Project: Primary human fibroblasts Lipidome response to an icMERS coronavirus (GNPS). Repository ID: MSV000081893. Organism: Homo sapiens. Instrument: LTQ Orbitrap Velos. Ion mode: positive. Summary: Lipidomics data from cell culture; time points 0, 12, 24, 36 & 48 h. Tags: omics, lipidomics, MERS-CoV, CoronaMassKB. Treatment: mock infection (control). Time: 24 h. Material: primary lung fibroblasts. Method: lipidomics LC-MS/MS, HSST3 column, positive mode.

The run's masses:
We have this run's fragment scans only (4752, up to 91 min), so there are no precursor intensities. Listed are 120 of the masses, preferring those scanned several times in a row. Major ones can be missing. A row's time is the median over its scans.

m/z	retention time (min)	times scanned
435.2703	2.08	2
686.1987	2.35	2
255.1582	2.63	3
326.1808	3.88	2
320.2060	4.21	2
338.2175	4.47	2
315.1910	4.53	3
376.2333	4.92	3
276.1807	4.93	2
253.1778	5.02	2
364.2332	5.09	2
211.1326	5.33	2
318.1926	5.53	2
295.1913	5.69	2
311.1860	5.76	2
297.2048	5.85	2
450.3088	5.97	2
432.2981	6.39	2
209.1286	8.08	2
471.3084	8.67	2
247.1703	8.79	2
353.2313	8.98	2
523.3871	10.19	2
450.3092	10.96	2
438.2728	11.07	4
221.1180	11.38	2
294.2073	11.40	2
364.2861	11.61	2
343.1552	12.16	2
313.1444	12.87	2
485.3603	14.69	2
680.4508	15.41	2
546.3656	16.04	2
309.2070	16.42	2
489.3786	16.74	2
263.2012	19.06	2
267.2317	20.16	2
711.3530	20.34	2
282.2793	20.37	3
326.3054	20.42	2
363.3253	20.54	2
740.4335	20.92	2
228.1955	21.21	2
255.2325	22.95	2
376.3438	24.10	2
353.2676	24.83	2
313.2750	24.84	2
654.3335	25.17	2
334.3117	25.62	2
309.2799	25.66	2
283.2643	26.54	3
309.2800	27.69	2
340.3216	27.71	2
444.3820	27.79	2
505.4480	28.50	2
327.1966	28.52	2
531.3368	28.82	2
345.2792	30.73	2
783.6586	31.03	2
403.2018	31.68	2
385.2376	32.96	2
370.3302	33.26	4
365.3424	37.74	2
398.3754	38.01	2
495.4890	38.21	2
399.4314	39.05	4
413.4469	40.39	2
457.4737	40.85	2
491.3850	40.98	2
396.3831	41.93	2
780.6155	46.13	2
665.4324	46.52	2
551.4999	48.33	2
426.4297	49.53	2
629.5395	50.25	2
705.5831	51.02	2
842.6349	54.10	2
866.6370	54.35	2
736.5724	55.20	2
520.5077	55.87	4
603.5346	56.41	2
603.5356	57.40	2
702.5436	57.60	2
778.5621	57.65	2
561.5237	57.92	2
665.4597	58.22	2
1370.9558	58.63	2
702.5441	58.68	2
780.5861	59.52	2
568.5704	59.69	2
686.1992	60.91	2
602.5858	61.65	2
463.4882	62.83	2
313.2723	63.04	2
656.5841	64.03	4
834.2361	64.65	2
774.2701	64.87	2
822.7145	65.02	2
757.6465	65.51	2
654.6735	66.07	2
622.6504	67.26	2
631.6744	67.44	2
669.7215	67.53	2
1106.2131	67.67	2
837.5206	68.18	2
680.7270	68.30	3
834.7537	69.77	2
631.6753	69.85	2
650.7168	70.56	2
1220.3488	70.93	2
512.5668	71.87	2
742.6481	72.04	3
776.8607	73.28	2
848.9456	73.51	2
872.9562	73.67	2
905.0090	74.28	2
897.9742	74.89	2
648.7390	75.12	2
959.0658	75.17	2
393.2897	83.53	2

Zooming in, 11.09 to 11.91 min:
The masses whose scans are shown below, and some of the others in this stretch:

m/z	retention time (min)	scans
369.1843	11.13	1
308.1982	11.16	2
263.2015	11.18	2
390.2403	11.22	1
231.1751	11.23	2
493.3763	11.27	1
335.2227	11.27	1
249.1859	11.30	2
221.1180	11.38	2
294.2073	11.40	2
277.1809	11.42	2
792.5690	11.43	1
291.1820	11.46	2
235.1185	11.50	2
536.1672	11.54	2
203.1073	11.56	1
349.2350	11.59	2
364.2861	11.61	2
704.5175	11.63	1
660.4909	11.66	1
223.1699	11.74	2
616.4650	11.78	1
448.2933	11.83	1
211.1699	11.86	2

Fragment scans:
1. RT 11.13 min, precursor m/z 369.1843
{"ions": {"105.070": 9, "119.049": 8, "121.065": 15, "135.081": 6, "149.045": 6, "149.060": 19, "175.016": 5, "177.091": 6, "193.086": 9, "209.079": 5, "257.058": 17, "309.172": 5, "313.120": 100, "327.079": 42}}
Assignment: Ion formula probably C21H25N2O4+. This scan alone may not settle the call.
Assigned peaks: 105.070: C8H9+ | 119.049: C8H7O+ | 121.065: C8H9O+ | 135.081: C9H11O+ | 149.060: C9H9O2+ | 177.091: C11H13O2+ | 193.086: C11H13O3+ | 257.058: C13H9N2O4+ | 313.120: C17H17N2O4+ (loss of C4H8)

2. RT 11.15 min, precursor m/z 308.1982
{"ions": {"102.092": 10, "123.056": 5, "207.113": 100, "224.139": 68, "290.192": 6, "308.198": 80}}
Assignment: C16H26N3O3+; most likely C16H25N3O3 as [M+H]+. No structure assigned.
Assigned peaks: 102.092: C5H12NO+ | 123.056: C6H7N2O+ | 207.113: C11H15N2O2+ | 224.139: C11H18N3O2+ (loss of C5H8O) | 308.198: C16H26N3O3+ precursor

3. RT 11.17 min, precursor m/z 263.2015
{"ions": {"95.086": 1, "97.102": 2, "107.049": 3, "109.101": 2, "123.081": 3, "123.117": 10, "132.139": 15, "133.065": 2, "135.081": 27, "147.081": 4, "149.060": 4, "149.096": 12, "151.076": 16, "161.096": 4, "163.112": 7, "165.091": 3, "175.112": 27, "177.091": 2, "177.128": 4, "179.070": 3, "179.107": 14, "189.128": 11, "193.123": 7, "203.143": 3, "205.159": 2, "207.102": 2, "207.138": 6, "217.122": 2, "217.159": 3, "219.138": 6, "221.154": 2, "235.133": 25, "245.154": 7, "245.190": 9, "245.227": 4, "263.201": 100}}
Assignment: Ion formula probably C17H27O2+.
Assigned peaks: 95.086: C7H11+ | 97.102: C7H13+ | 107.049: C7H7O+ | 109.101: C8H13+ | 123.081: C8H11O+ | 123.117: C9H15+ | 133.065: C9H9O+ | 135.081: C9H11O+ | 147.081: C10H11O+ | 149.060: C9H9O2+ | 149.096: C10H13O+ | 151.076: C9H11O2+ | 161.096: C11H13O+ | 163.112: C11H15O+ | 165.091: C10H13O2+ (loss of C7H14) | 175.112: C12H15O+ (loss of C5H12O) | 177.091: C11H13O2+ (loss of C6H14) | 177.128: C12H17O+ (loss of C5H10O) | 179.107: C11H15O2+ (loss of C6H12) | 189.128: C13H17O+ (loss of C4H10O) | 193.123: C12H17O2+ (loss of C5H10) | 203.143: C14H19O+ (loss of C3H8O) | 205.159: C14H21O+ (loss of C3H6O) | 207.138: C13H19O2+ (loss of C4H8) | 217.159: C15H21O+ (loss of C2H6O) | 219.138: C14H19O2+ (loss of C3H8) | 221.154: C14H21O2+ (loss of C3H6) | 245.190: C17H25O+ (loss of H2O) | 263.201: C17H27O2+ precursor

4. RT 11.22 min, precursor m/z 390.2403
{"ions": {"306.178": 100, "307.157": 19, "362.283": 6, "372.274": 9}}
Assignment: Composition C21H32N3O4+; not identified further. This scan alone may not settle the call. Some main peaks are unassigned, so the spectrum may be mixed.

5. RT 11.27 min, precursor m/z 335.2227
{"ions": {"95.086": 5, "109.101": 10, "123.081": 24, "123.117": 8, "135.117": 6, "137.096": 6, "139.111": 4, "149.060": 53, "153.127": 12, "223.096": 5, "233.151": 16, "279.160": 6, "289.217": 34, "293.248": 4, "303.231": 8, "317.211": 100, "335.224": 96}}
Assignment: C20H31O4+; most likely C20H30O4 as [M+H]+. No structure assigned.
Assigned peaks: 95.086: C7H11+ | 109.101: C8H13+ | 123.081: C8H11O+ | 123.117: C9H15+ | 135.117: C10H15+ | 137.096: C9H13O+ | 139.111: C9H15O+ | 149.060: C9H9O2+ | 153.127: C10H17O+ | 223.096: C12H15O4+ | 279.160: C16H23O4+ (loss of C4H8) | 289.217: C19H29O2+ (loss of CH2O2) | 317.211: C20H29O3+ (loss of H2O) | 335.224: C20H31O4+ precursor

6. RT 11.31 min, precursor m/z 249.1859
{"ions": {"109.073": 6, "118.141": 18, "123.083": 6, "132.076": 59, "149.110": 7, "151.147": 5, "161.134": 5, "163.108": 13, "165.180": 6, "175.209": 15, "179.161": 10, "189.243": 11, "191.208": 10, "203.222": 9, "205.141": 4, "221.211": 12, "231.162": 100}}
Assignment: Composition C16H25O2+; not identified further. This scan alone may not settle the call. Some main peaks are unassigned, so the spectrum may be mixed.

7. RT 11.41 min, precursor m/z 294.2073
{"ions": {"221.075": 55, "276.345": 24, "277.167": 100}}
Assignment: Composition C17H28NO3+; not identified further. This scan alone may not settle the call.

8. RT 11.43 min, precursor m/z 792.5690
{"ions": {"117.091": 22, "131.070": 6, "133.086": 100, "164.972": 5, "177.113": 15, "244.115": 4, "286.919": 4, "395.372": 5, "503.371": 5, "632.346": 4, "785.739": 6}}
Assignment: [M+NH4]+ of C38H78O15; probably CCCCCCCCCCOCCOCCOCCOCCOCCOCCOCCOCCOCCOCCOCCOCCOCCOCCO or a near isomer. Likely class: Organooxygen compounds.
Assigned peaks: 117.091: C6H13O2+ | 131.070: C6H11O3+ | 133.086: C6H13O3+ | 177.113: C8H17O4+

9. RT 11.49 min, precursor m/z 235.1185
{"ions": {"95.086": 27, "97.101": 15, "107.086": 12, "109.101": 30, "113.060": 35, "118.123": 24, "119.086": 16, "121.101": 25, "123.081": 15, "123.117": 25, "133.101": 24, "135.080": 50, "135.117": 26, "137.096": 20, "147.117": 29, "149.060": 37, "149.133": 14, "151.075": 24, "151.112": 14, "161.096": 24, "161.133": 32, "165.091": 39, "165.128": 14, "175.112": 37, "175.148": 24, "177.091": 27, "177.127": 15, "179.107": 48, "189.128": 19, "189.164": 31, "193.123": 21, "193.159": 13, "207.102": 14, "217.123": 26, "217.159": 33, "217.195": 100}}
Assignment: Fragments with one fitting formula: 161.133 C12H17+, 133.101 C10H13+, 97.101 C7H13+, 95.086 C7H11+. No confident formula. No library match.

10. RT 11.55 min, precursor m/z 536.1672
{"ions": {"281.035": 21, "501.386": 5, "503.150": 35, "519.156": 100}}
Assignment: Likely siloxane background ion. This scan alone may not settle the call.

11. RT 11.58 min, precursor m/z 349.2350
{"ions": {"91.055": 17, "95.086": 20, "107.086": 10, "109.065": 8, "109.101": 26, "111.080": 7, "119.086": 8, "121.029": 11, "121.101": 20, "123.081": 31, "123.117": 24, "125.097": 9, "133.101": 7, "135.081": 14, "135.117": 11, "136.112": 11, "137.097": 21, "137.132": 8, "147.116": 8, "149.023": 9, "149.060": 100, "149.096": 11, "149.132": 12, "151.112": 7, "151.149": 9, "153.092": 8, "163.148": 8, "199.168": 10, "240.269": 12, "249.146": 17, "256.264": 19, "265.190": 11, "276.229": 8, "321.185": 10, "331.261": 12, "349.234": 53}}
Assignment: Fragments with one fitting formula: 151.149 C11H19+, 135.117 C10H15+, 133.101 C10H13+, 123.117 C9H15+, 121.101 C9H13+, 119.086 C9H11+, 109.101 C8H13+, 107.086 C8H11+, 95.086 C7H11+, 91.055 C7H7+. Commonly read as 91.055 (benzyl or tropylium), though other structures fit. No confident formula. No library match.

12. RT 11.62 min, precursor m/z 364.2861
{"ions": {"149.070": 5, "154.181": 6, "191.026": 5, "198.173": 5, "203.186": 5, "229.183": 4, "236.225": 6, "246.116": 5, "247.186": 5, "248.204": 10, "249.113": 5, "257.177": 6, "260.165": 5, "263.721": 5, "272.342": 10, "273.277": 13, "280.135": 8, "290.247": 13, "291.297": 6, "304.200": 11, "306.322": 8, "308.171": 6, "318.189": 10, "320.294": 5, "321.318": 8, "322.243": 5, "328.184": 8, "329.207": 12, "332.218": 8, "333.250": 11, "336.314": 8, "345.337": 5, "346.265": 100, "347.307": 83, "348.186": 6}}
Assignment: Composition C22H38NO3+; not identified further. This scan alone may not settle the call. Some main peaks are unassigned, so the spectrum may be mixed.

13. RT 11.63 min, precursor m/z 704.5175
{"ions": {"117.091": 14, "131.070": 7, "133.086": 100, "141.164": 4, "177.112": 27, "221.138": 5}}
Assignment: [M+NH4]+ of C34H70O13; a weak lead is CCCCCCCCCCOCCOCCOCCOCCOCCOCCOCCOCCOCCOCCOCCOCCO or something close to it. Likely class: Organooxygen compounds.
Assigned peaks: 117.091: C6H13O2+ | 131.070: C6H11O3+ | 133.086: C6H13O3+ | 141.164: C10H21+ | 177.112: C8H17O4+ | 221.138: C10H21O5+

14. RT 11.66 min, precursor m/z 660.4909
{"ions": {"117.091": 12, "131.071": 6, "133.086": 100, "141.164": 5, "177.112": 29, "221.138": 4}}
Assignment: [M+NH4]+ of C32H66O12; a weak lead is CCCCCCCCCCOCCOCCOCCOCCOCCOCCOCCOCCOCCOCCOCCO or something close to it. Likely class: Organooxygen compounds.
Chance of each structure for C32H66O12 [M+NH4]+: CCCCCCCCCCOCCOCCOCCOCCOCCOCCOCCOCCOCCOCCOCCO, p=0.39 | CC(C)CCCCCCCOCCOCCOCCOCCOCCOCCOCCOCCOCCOCCOCCO, p=0.03 | none of these, p=0.58
Assigned peaks: 117.091: C6H13O2+ | 131.071: C6H11O3+ | 133.086: C6H13O3+ | 141.164: C10H21+ | 177.112: C8H17O4+ | 221.138: C10H21O5+

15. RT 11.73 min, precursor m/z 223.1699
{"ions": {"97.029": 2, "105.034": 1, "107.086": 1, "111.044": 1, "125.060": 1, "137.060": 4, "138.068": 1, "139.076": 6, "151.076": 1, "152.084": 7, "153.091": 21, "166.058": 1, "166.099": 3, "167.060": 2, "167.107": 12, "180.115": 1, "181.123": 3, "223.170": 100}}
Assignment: C14H23O2+; most likely C14H22O2 as [M+H]+. No structure assigned.
Assigned peaks: 97.029: C5H5O2+ | 105.034: C7H5O+ | 107.086: C8H11+ | 111.044: C6H7O2+ | 125.060: C7H9O2+ (loss of C7H14) | 137.060: C8H9O2+ (loss of C6H14) | 139.076: C8H11O2+ (loss of C6H12) | 151.076: C9H11O2+ (loss of C5H12) | 153.091: C9H13O2+ (loss of C5H10) | 167.107: C10H15O2+ (loss of C4H8) | 181.123: C11H17O2+ (loss of C3H6) | 223.170: C14H23O2+ precursor

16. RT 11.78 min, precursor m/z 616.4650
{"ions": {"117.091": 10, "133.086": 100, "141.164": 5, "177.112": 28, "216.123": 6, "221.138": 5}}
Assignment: [M+NH4]+ of C30H62O11; a weak lead is CCCCCCCCCCOCCOCCOCCOCCOCCOCCOCCOCCOCCOCCO or something close to it. Likely class: Organooxygen compounds.
Chance of each structure for C30H62O11 [M+NH4]+: CCCCCCCCCCOCCOCCOCCOCCOCCOCCOCCOCCOCCOCCO, p=0.35 | none of these, p=0.65
Assigned peaks: 117.091: C6H13O2+ | 133.086: C6H13O3+ | 141.164: C10H21+ | 177.112: C8H17O4+ | 216.123: C10H18NO4+ | 221.138: C10H21O5+

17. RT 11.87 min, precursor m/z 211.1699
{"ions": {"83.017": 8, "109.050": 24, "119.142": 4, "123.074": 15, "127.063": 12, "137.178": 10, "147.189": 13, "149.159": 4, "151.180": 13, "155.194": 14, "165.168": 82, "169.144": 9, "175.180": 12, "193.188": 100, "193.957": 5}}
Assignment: Composition C13H23O2+; not identified further. This scan alone may not settle the call. Some main peaks are unassigned, so the spectrum may be mixed.

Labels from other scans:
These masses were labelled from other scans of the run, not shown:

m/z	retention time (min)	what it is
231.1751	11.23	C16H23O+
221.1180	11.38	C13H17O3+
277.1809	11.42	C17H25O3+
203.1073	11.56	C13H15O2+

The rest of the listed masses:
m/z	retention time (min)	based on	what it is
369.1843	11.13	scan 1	tentatively C21H25N2O4+
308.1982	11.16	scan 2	probably C16H25N3O3 [M+H]+
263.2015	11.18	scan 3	tentatively C17H27O2+
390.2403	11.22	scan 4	probably C21H32N3O4+ (the spectrum may be mixed)
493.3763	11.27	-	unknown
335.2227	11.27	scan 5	probably C20H30O4 [M+H]+
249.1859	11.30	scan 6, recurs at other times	probably C16H25O2+ (the spectrum may be mixed) (perhaps background, or a peak's tail)
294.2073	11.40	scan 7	probably C17H28NO3+
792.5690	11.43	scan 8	likely CCCCCCCCCCOCCOCCOCCOCCOCCOCCOCCOCCOCCOCCOCCOCCOCCOCCO or an isomer, C38H78O15 [M+NH4]+, usually a lab contaminant
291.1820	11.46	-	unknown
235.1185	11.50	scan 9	unknown
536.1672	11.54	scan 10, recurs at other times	probably a siloxane background ion (perhaps background, or a peak's tail)
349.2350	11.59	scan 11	unknown
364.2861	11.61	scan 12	probably C22H38NO3+ (the spectrum may be mixed)
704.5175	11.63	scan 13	tentatively CCCCCCCCCCOCCOCCOCCOCCOCCOCCOCCOCCOCCOCCOCCOCCO or an isomer, C34H70O13 [M+NH4]+, usually a lab contaminant
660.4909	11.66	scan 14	tentatively CCCCCCCCCCOCCOCCOCCOCCOCCOCCOCCOCCOCCOCCOCCO or an isomer, C32H66O12 [M+NH4]+, usually a lab contaminant
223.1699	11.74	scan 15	probably C14H22O2 [M+H]+
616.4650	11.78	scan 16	tentatively CCCCCCCCCCOCCOCCOCCOCCOCCOCCOCCOCCOCCOCCO or an isomer, C30H62O11 [M+NH4]+, usually a lab contaminant
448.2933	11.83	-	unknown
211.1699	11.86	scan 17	probably C13H23O2+ (the spectrum may be mixed)